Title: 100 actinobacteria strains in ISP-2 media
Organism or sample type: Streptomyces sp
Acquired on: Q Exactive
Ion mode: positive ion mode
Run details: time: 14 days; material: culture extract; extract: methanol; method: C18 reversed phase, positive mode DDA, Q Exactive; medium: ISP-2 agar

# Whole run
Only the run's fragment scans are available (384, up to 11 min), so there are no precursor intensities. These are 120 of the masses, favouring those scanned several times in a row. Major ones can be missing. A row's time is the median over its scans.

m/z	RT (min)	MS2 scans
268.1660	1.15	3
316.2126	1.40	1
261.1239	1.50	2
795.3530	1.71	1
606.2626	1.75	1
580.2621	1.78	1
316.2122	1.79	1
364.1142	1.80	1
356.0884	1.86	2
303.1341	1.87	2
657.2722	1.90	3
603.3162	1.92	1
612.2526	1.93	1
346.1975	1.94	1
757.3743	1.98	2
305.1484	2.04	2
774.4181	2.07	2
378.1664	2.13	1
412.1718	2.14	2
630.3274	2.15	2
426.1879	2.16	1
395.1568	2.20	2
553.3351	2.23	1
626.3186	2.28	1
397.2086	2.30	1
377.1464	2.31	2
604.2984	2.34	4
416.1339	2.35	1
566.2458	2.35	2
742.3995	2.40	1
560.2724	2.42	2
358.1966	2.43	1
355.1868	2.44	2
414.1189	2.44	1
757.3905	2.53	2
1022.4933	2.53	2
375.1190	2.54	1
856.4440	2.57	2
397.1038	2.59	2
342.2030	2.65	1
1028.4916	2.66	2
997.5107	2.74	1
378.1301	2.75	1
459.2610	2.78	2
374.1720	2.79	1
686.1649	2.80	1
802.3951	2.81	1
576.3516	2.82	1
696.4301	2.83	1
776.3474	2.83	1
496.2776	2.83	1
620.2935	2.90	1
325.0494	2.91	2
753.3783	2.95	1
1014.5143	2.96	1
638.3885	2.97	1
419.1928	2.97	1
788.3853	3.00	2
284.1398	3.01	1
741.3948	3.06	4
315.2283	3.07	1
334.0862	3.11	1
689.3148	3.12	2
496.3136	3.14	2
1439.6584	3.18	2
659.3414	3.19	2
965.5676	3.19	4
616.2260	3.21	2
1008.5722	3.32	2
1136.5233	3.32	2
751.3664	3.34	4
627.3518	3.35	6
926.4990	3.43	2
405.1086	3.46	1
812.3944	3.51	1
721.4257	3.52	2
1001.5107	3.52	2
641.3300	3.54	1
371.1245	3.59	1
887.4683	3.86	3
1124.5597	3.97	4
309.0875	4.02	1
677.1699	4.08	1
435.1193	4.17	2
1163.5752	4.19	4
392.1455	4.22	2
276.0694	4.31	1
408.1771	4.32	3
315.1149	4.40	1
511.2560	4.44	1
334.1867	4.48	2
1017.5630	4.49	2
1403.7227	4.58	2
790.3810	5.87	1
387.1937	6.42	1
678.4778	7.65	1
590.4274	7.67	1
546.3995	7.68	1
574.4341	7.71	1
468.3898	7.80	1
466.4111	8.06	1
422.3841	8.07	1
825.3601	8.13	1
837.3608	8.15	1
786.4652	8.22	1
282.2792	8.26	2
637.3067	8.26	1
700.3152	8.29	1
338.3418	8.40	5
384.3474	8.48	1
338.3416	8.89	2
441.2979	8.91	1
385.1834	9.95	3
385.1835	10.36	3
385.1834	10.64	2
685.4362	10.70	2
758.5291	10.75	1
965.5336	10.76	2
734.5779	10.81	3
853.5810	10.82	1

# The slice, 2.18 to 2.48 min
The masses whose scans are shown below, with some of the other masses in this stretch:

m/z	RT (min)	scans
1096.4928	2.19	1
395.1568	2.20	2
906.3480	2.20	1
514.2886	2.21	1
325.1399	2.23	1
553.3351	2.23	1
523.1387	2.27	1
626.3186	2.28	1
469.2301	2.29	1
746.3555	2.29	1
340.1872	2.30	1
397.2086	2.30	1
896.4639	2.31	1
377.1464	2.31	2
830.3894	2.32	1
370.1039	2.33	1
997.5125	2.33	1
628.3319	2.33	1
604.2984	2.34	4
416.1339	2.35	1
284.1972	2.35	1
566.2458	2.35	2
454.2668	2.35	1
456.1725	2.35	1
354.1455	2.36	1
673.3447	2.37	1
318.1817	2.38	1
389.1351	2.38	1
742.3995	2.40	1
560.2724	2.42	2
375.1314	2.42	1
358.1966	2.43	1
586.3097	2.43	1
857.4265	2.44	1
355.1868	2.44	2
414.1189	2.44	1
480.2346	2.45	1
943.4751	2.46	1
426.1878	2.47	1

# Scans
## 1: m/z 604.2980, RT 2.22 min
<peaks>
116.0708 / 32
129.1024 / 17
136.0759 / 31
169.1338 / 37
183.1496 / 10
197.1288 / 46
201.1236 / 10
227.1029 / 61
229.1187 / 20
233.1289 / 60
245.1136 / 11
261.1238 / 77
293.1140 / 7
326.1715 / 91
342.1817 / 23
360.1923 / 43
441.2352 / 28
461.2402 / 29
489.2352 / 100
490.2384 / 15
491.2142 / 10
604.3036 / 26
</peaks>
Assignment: Likely beta-casochemotide-1, CC(C)C(NC(=O)C1CCCN1C(=O)C(N)Cc1ccc(O)cc1)C(=O)NC(CCC(=O)O)C(=O)N1CCCC1C(=O)O or a close isomer (C29H41N5O9, [M+H]+). (p = 0.73). Likely class: Polypeptides.
Peak formulas, by exact mass:
  m/z 116.0708 C5H10NO2+
  m/z 129.1024 C6H13N2O+
  m/z 136.0759 C8H10NO+
  m/z 169.1338 C9H17N2O+
  m/z 183.1496 C10H19N2O+
  m/z 197.1288 C10H17N2O2+
  m/z 201.1236 C9H17N2O3+
  m/z 227.1029 C10H15N2O4+
  m/z 229.1187 C10H17N2O4+
  m/z 233.1289 C13H17N2O2+
  m/z 245.1136 C10H17N2O5+
  m/z 261.1238 C14H17N2O3+
  m/z 293.1140 C14H17N2O5+
  m/z 326.1715 C15H24N3O5+
  m/z 342.1817 C19H24N3O3+
  m/z 360.1923 C19H26N3O4+
  m/z 441.2352 C20H33N4O7+
  m/z 461.2402 C23H33N4O6+
  m/z 489.2352 C24H33N4O7+
  m/z 491.2142 C23H31N4O8+
  m/z 604.3036 precursor

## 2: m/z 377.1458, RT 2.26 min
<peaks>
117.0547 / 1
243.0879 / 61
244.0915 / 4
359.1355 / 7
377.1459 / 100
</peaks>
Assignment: Likely Riboflavin, Cc1cc2nc3c(=O)[nH]c(=O)nc-3n(CC(O)C(O)C(O)CO)c2cc1C (C17H20N4O6, [M+H]+). (p = 0.90). Likely class: Pteridines and derivatives.
Peak formulas, by exact mass:
  m/z 243.0879 C12H11N4O2+ (piece *n1c2nc(=O)[nH]c(=O)c-2nc2cc(C)c(C)cc21)
  m/z 359.1355 C17H19N4O5+ (loss of H2O)
  m/z 377.1459 precursor
Structure candidates for C17H20N4O6 [M+H]+, most likely first:
  Riboflavin, Cc1cc2nc3c(=O)[nH]c(=O)nc-3n(CC(O)C(O)C(O)CO)c2cc1C (0.90)
  none of these (0.10)

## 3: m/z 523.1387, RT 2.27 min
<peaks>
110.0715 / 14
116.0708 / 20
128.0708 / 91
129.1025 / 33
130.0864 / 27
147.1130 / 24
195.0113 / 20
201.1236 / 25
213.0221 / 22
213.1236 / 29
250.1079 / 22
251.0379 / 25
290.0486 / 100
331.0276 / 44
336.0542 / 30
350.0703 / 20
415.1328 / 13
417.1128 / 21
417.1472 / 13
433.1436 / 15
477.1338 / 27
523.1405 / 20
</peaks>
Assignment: Precursor loses CH2O2 to 477.1338. By mass alone: 147.1130 C6H15N2O2+, 130.0864 C6H12NO2+, 129.1025 C6H13N2O+, 128.0708 C6H10NO2+, 116.0708 C5H10NO2+. Tentative formulas, best first: C23H27N2O10S+, score 0.26.

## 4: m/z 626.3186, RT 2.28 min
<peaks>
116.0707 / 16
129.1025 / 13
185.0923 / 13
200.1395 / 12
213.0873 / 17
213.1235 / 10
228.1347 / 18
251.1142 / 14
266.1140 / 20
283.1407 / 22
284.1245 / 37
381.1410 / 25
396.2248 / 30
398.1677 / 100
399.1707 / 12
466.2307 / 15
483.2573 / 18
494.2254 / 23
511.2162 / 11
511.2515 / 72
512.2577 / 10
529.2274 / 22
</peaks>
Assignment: By mass alone: 129.1025 C6H13N2O+, 116.0707 C5H10NO2+.

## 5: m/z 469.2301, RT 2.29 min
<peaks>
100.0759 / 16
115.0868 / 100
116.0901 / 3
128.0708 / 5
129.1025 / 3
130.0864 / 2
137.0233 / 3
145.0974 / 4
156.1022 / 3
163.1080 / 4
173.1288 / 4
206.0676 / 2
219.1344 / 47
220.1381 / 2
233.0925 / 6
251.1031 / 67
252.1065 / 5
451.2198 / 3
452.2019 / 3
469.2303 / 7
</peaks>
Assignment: Likely formula C21H32N4O8 ([M+H]+, ion C21H33N4O8+). (p = 1.00).
Peak formulas, by exact mass:
  m/z 100.0759 C5H10NO+
  m/z 115.0868 C5H11N2O+
  m/z 128.0708 C6H10NO2+
  m/z 145.0974 C6H13N2O2+
  m/z 173.1288 C8H17N2O2+
  m/z 219.1344 C9H19N2O4+
  m/z 233.0925 C12H13N2O3+
  m/z 251.1031 C12H15N2O4+
  m/z 469.2303 precursor

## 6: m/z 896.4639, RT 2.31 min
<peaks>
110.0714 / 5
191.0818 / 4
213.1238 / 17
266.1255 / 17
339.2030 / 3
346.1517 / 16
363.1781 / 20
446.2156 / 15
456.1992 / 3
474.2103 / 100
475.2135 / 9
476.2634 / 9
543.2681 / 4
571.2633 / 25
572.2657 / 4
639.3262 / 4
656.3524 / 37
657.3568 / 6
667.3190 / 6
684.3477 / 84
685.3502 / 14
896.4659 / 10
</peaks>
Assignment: Ion formula probably C42H62N11O11+. (p = 0.56).
Peak formulas, by exact mass:
  m/z 110.0714 C5H8N3+
  m/z 191.0818 C10H11N2O2+
  m/z 213.1238 C10H17N2O3+
  m/z 266.1255 C11H16N5O3+
  m/z 896.4659 precursor

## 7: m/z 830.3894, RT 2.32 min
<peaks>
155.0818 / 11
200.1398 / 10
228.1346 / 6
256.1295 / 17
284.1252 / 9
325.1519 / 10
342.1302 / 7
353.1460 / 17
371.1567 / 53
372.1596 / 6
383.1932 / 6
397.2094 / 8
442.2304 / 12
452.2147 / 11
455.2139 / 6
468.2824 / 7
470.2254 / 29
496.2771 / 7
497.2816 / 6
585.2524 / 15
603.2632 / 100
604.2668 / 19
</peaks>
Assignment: Ion formula probably C34H56N9O15+. (p = 0.61).
Peak formulas, by exact mass:
  m/z 155.0818 C7H11N2O2+
  m/z 200.1398 C9H18N3O2+
  m/z 228.1346 C10H18N3O3+

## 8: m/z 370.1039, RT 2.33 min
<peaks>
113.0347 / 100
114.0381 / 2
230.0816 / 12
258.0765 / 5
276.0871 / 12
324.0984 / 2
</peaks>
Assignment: Tentative formulas, best first: C18H16N3O6+, score 0.70; C16H18F2N3O3S+, score 0.27. The first would be C18H15N3O6 as [M+H]+. Under C18H16N3O6+: fragment formulas: 276.0871 C14H14NO5+, 258.0765 C14H12NO4+, 230.0816 C13H12NO3+, 113.0347 C4H5N2O2+.

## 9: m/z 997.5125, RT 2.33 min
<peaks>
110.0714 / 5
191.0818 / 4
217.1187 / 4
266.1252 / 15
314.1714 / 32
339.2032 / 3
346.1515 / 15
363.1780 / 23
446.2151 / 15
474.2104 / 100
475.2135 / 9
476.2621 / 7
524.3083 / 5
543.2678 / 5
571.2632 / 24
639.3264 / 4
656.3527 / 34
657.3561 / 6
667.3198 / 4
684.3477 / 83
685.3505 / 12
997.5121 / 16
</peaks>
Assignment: Likely formula C46H68N12O13 ([M+H]+, ion C46H69N12O13+). (p = 0.73).
Peak formulas, by exact mass:
  m/z 110.0714 C5H8N3+
  m/z 191.0818 C10H11N2O2+
  m/z 266.1252 C11H16N5O3+
  m/z 997.5121 precursor
Structure candidates for C46H68N12O13 [M+H]+, most likely first:
  CC(C)CC(NC(=O)C1CCCN1C(=O)C(CCC(N)=O)NC(=O)C(Cc1cnc[nH]1)NC(=O)C1CCCN1C(=O)C1CCC(=O)N1)C(=O)N1CCCC1C(=O)N1CCCC1C(=O)NC(C(=O)O)C(C)O (in silico) (0.08)
  CCC(C)C(NC(=O)C1CCCN1C(=O)C(CCC(N)=O)NC(=O)C(Cc1cnc[nH]1)NC(=O)C1CCCN1C(=O)C1CCC(=O)N1)C(=O)N1CCCC1C(=O)N1CCCC1C(=O)NC(C(=O)O)C(C)O (in silico) (0.03)
  none of these (0.89)

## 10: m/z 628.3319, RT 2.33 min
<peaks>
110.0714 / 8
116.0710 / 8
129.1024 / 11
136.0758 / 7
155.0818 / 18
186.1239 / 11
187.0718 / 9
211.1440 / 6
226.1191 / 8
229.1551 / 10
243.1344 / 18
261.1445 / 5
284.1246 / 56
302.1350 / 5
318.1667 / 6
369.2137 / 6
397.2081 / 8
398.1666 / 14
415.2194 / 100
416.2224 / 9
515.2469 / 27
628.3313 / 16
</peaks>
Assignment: Likely formula C27H45N7O10 ([M+H]+, ion C27H46N7O10+). (p = 0.93).
Peak formulas, by exact mass:
  m/z 110.0714 C5H8N3+
  m/z 116.0710 C5H10NO2+
  m/z 129.1024 C6H13N2O+
  m/z 136.0758 C8H10NO+
  m/z 155.0818 C7H11N2O2+
  m/z 186.1239 C8H16N3O2+
  m/z 211.1440 C11H19N2O2+
  m/z 226.1191 C10H16N3O3+
  m/z 229.1551 C11H21N2O3+
  m/z 398.1666 C16H24N5O7+
  m/z 415.2194 C18H31N4O7+
  m/z 515.2469 C21H35N6O9+
  m/z 628.3313 precursor
Structure candidates for C27H45N7O10 [M+H]+, most likely first:
  CCC(C)C(NC(=O)C(CCC(=O)O)NC(=O)CNC(=O)C1CCCN1C(=O)C(NC(=O)C(N)CC(N)=O)C(C)C)C(=O)O (in silico) (0.08)
  CC(C)CC(NC(=O)C(CCC(=O)O)NC(=O)CNC(=O)C1CCCN1C(=O)C(NC(=O)C(N)CC(N)=O)C(C)C)C(=O)O (in silico) (0.03)
  none of these (0.89)

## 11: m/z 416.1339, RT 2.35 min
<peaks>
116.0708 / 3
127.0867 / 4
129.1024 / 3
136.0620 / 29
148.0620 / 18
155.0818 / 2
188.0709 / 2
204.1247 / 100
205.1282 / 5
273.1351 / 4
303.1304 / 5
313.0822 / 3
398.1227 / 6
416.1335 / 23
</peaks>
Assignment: Likely formula C15H22N5O7P ([M+H]+, ion C15H23N5O7P+). (p = 0.96). Likely class: Purine nucleotides.
Peak formulas, by exact mass:
  m/z 136.0620 C5H6N5+
  m/z 148.0620 C6H6N5+
  m/z 204.1247 C10H14N5+
  m/z 398.1227 C15H21N5O6P+ (loss of H2O)
  m/z 416.1335 precursor
Structure candidates for C15H22N5O7P [M+H]+, most likely first:
  CC(C)=CCNc1ncnc2c1ncn2C1OC(CO)C(OP(=O)(O)O)C1O (in silico) (0.13)
  CC(C)=CCNc1ncnc2c1ncn2C1OC(CO)C(O)C1OP(=O)(O)O (in silico) (0.03)
  none of these (0.84)

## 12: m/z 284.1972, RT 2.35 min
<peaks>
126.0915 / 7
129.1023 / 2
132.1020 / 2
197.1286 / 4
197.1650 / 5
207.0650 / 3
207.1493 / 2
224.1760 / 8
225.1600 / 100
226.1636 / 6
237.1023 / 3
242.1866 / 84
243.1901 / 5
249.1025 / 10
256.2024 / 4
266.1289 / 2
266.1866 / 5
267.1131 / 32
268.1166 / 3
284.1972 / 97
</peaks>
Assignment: Ion formula probably C14H26N3O3+. (p = 0.53).
Peak formulas, by exact mass:
  m/z 126.0915 C7H12NO+
  m/z 197.1286 C10H17N2O2+ (loss of C4H9NO)
  m/z 197.1650 C11H21N2O+ (loss of C3H5NO2)
  m/z 224.1760 C12H22N3O+ (loss of C2H4O2)
  m/z 225.1600 C12H21N2O2+ (loss of C2H5NO)
  m/z 242.1866 C12H24N3O2+ (loss of C2H2O)
  m/z 256.2024 C13H26N3O2+ (loss of CO)
  m/z 266.1866 C14H24N3O2+ (loss of H2O)
  m/z 284.1972 precursor

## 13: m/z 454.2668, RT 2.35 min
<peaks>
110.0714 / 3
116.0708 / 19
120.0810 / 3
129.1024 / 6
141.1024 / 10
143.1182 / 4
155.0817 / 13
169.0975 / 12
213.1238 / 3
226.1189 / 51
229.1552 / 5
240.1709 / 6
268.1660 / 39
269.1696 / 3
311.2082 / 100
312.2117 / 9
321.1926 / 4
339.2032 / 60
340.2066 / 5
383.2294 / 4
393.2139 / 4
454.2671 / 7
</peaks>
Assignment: Likely formula C21H35N5O6 ([M+H]+, ion C21H36N5O6+). (p = 0.82).
Peak formulas, by exact mass:
  m/z 116.0708 C5H10NO2+
  m/z 129.1024 C6H13N2O+
  m/z 141.1024 C7H13N2O+
  m/z 155.0817 C7H11N2O2+
  m/z 169.0975 C8H13N2O2+
  m/z 226.1189 C10H16N3O3+
  m/z 229.1552 C11H21N2O3+
  m/z 240.1709 C12H22N3O2+
  m/z 268.1660 C13H22N3O3+
  m/z 311.2082 C15H27N4O3+
  m/z 339.2032 C16H27N4O4+
  m/z 383.2294 C18H31N4O5+ (loss of C3H5NO)
  m/z 393.2139 C19H29N4O5+ (loss of C2H7NO)
  m/z 454.2671 precursor
Structure candidates for C21H35N5O6 [M+H]+, most likely first:
  CC(C)CC(NC(=O)C1CCCN1C(=O)CN)C(=O)NC(C)C(=O)N1CCCC1C(=O)O (0.19)
  CCC(C)C(NC(=O)CNC(=O)C1CCCN1)C(=O)NC(C)C(=O)N1CCCC1C(=O)O (in silico) (0.04)
  none of these (0.77)

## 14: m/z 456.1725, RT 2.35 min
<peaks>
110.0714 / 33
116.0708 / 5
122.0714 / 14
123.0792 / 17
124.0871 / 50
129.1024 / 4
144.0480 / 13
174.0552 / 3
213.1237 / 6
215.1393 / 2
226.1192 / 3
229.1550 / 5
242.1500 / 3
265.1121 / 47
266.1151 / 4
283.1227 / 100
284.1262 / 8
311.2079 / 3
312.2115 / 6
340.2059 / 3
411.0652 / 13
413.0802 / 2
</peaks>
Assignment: Tentative formulas, best first: C20H31N3O5PS+, score 0.08.

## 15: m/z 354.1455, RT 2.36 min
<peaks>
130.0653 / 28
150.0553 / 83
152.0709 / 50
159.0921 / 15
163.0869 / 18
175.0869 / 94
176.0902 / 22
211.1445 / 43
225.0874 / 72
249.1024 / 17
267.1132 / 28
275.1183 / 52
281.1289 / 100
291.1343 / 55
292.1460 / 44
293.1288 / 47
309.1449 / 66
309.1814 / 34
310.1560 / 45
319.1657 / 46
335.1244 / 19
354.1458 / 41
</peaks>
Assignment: Tentatively Cc1ncc(CO)c(C2NC(C(=O)O)Cc3c2[nH]c2ccccc32)c1O or a related isomer (C19H19N3O4, [M+H]+). (p = 0.50).
Peak formulas, by exact mass:
  m/z 130.0653 C9H8N+
  m/z 150.0553 C8H8NO2+
  m/z 152.0709 C8H10NO2+
  m/z 159.0921 C10H11N2+
  m/z 163.0869 C9H11N2O+
  m/z 175.0869 C10H11N2O+
  m/z 225.0874 C10H13N2O4+
  m/z 249.1024 C16H13N2O+
  m/z 267.1132 C16H15N2O2+ (loss of C3H5NO2)
  m/z 275.1183 C18H15N2O+ (loss of CH5NO3)
  m/z 281.1289 C17H17N2O2+ (loss of C2H3NO2)
  m/z 292.1460 C18H18N3O+ (loss of CH2O3)
  m/z 293.1288 C18H17N2O2+ (loss of CH3NO2)
  m/z 310.1560 C18H20N3O2+ (loss of CO2)
  m/z 354.1458 precursor
Structure candidates for C19H19N3O4 [M+H]+, most likely first:
  Cc1ncc(CO)c(C2NC(C(=O)O)Cc3c2[nH]c2ccccc32)c1O (0.40)
  Cc1ncc(CO)c(C=NC(Cc2c[nH]c3ccccc23)C(=O)O)c1O (0.05)
  O=C(O)C1=CC(=CC=NC(Cc2c[nH]c3ccccc23)C(=O)O)CCN1 (0.04)
  none of these (0.51)

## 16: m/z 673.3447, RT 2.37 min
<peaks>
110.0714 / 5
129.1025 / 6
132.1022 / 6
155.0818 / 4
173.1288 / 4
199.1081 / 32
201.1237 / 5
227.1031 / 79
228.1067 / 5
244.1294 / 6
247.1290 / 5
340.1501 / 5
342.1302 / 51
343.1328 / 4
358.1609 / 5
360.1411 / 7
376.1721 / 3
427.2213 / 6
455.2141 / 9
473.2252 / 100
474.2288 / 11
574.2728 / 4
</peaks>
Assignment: By mass alone: 132.1022 C6H14NO2+, 129.1025 C6H13N2O+.

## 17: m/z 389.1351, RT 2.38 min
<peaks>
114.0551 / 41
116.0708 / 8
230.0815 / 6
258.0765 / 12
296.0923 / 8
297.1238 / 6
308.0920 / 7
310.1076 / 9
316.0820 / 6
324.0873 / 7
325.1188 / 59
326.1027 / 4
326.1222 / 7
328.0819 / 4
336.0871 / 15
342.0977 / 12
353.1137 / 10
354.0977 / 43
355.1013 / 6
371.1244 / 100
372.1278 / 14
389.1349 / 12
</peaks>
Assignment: Likely formula C19H20N2O7 ([M+H]+, ion C19H21N2O7+). (p = 0.89).
Peak formulas, by exact mass:
  m/z 114.0551 C5H8NO2+
  m/z 116.0708 C5H10NO2+
  m/z 230.0815 C13H12NO3+
  m/z 258.0765 C14H12NO4+
  m/z 296.0923 C17H14NO4+ (loss of C2H7NO3)
  m/z 297.1238 C17H17N2O3+ (loss of C2H4O4)
  m/z 308.0920 C18H14NO4+
  m/z 310.1076 C18H16NO4+ (loss of CH5NO3)
  m/z 316.0820 C16H14NO6+ (loss of C3H7NO)
  m/z 324.0873 C18H14NO5+
  m/z 325.1188 C18H17N2O4+ (loss of CH2O2 + H2O)
  m/z 326.1027 C18H16NO5+ (loss of CH5NO2)
  m/z 336.0871 C19H14NO5+ (loss of 2 H2O + NH3)
  m/z 342.0977 C18H16NO6+ (loss of CH5NO)
  m/z 353.1137 C19H17N2O5+ (loss of 2 H2O)
  m/z 354.0977 C19H16NO6+ (loss of H2O + NH3)
  m/z 371.1244 C19H19N2O6+ (loss of H2O)
  m/z 389.1349 precursor

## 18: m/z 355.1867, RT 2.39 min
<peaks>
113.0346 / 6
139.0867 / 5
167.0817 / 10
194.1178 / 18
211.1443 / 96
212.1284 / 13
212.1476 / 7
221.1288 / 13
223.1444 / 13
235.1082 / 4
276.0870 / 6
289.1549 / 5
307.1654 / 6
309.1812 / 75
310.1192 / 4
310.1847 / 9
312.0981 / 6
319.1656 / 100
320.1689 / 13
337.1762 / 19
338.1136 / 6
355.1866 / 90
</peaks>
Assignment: Tentatively CC(C)CC1C(=O)N2CCCC2C2(O)OC(C(=O)O)(C(C)C)C(=O)N12 or a related isomer (C17H26N2O6, [M+H]+). (p = 0.50).
Peak formulas, by exact mass:
  m/z 113.0346 C4H5N2O2+
  m/z 139.0867 C7H11N2O+
  m/z 167.0817 C8H11N2O2+
  m/z 194.1178 C11H16NO2+
  m/z 211.1443 C11H19N2O2+
  m/z 212.1284 C11H18NO3+
  m/z 221.1288 C12H17N2O2+
  m/z 223.1444 C12H19N2O2+
  m/z 235.1082 C12H15N2O3+
  m/z 289.1549 C16H21N2O3+
  m/z 307.1654 C16H23N2O4+ (loss of CH4O2)
  m/z 309.1812 C16H25N2O4+ (loss of CH2O2)
  m/z 319.1656 C17H23N2O4+ (loss of 2 H2O)
  m/z 337.1762 C17H25N2O5+ (loss of H2O)
  m/z 355.1866 precursor
Structure candidates for C17H26N2O6 [M+H]+, most likely first:
  CC(C)CC1C(=O)N2CCCC2C2(O)OC(C(=O)O)(C(C)C)C(=O)N12 (0.27)
  none of these (0.73)

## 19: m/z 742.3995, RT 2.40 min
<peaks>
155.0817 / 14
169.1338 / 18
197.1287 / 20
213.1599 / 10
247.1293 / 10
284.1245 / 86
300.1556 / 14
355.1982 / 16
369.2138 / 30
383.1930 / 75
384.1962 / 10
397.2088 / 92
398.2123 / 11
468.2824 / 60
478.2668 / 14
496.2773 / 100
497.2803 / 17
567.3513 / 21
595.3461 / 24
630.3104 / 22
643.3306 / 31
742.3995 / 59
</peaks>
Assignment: Tentatively CCC(C)C(NC(=O)C(CCC(=O)O)NC(=O)CNC(=O)C1CCCN1C(=O)C(N)C(C)C)C(=O)NC(C(=O)NC(CCC(=O)O)C(=O)O)C(C)C or a related isomer (C33H55N7O12, [M+H]+). (p = 0.52).
Peak formulas, by exact mass:
  m/z 155.0817 C7H11N2O2+
  m/z 169.1338 C9H17N2O+
  m/z 197.1287 C10H17N2O2+
  m/z 213.1599 C11H21N2O2+
  m/z 643.3306 C28H47N6O11+ (loss of C5H9NO)
  m/z 742.3995 precursor

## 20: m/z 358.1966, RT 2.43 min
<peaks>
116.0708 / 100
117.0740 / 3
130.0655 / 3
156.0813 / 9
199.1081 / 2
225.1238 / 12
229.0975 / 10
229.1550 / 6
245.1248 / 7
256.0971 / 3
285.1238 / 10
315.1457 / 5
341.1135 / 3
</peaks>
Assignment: Likely formula C16H27N3O6 ([M+H]+, ion C16H28N3O6+). (p = 0.98). Likely class: Carboxylic acids and derivatives.
Peak formulas, by exact mass:
  m/z 116.0708 C5H10NO2+
  m/z 156.0813 C11H10N+
  m/z 225.1238 C11H17N2O3+
  m/z 229.0975 C13H13N2O2+
  m/z 229.1550 C11H21N2O3+
Structure candidates for C16H27N3O6 [M+H]+, most likely first:
  Glu-Ile-Pro, CCC(C)C(NC(=O)C(N)CCC(=O)O)C(=O)N1CCCC1C(=O)O (0.05)
  Glu-Leu-Pro, CC(C)CC(NC(=O)C(N)CCC(=O)O)C(=O)N1CCCC1C(=O)O (0.05)
  none of these (0.90)

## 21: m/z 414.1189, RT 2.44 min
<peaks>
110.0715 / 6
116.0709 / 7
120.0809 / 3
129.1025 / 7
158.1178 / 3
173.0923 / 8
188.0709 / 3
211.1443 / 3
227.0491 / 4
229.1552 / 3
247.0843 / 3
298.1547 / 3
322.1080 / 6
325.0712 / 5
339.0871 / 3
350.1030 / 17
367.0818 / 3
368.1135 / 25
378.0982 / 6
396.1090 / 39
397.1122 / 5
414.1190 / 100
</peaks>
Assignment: Precursor loses H2O to 396.1090, 2 H2O to 378.0982, CH2O2 to 368.1135, CH2O2 + H2O to 350.1030. By mass alone: 158.1178 C8H16NO2+, 129.1025 C6H13N2O+, 120.0809 C8H10N+, 116.0709 C5H10NO2+. Tentative formulas, best first: C22H16N5O4+, score 0.37.

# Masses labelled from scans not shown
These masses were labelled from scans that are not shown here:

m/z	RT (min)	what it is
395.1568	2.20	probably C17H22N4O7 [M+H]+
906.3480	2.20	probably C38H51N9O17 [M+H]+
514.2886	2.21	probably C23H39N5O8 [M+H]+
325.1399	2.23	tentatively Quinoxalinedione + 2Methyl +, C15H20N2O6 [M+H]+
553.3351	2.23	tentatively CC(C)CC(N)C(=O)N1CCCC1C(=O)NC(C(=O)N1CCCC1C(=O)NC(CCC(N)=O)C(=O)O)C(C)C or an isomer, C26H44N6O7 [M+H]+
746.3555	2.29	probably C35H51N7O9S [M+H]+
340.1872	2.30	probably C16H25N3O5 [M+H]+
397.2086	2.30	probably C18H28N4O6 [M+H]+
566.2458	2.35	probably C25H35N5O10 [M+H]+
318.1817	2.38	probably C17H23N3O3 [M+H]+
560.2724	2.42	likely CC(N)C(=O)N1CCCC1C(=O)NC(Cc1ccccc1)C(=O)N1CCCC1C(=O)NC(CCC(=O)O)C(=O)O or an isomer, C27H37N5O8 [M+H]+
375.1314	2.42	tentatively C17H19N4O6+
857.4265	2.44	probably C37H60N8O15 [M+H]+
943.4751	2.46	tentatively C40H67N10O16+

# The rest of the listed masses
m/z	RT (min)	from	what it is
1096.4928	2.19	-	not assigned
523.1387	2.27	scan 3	not assigned
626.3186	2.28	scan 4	not assigned
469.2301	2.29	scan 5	probably C21H32N4O8 [M+H]+
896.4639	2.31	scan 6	tentatively C42H62N11O11+
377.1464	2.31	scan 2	likely Riboflavin, C17H20N4O6 [M+H]+
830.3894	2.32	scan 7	tentatively C34H56N9O15+
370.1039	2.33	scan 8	not assigned
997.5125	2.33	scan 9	probably C46H68N12O13 [M+H]+
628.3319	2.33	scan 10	probably C27H45N7O10 [M+H]+
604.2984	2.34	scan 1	likely beta-casochemotide-1 or an isomer, C29H41N5O9 [M+H]+
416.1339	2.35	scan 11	probably C15H22N5O7P [M+H]+
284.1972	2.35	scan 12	tentatively C14H26N3O3+
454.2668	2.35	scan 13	probably C21H35N5O6 [M+H]+
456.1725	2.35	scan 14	not assigned
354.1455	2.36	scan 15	tentatively Cc1ncc(CO)c(C2NC(C(=O)O)Cc3c2[nH]c2ccccc32)c1O or an isomer, C19H19N3O4 [M+H]+
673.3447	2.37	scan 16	not assigned
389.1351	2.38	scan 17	probably C19H20N2O7 [M+H]+
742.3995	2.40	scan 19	tentatively CCC(C)C(NC(=O)C(CCC(=O)O)NC(=O)CNC(=O)C1CCCN1C(=O)C(N)C(C)C)C(=O)NC(C(=O)NC(CCC(=O)O)C(=O)O)C(C)C or an isomer, C33H55N7O12 [M+H]+
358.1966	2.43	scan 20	probably C16H27N3O6 [M+H]+
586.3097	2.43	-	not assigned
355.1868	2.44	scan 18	tentatively CC(C)CC1C(=O)N2CCCC2C2(O)OC(C(=O)O)(C(C)C)C(=O)N12 or an isomer, C17H26N2O6 [M+H]+
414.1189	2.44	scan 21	not assigned
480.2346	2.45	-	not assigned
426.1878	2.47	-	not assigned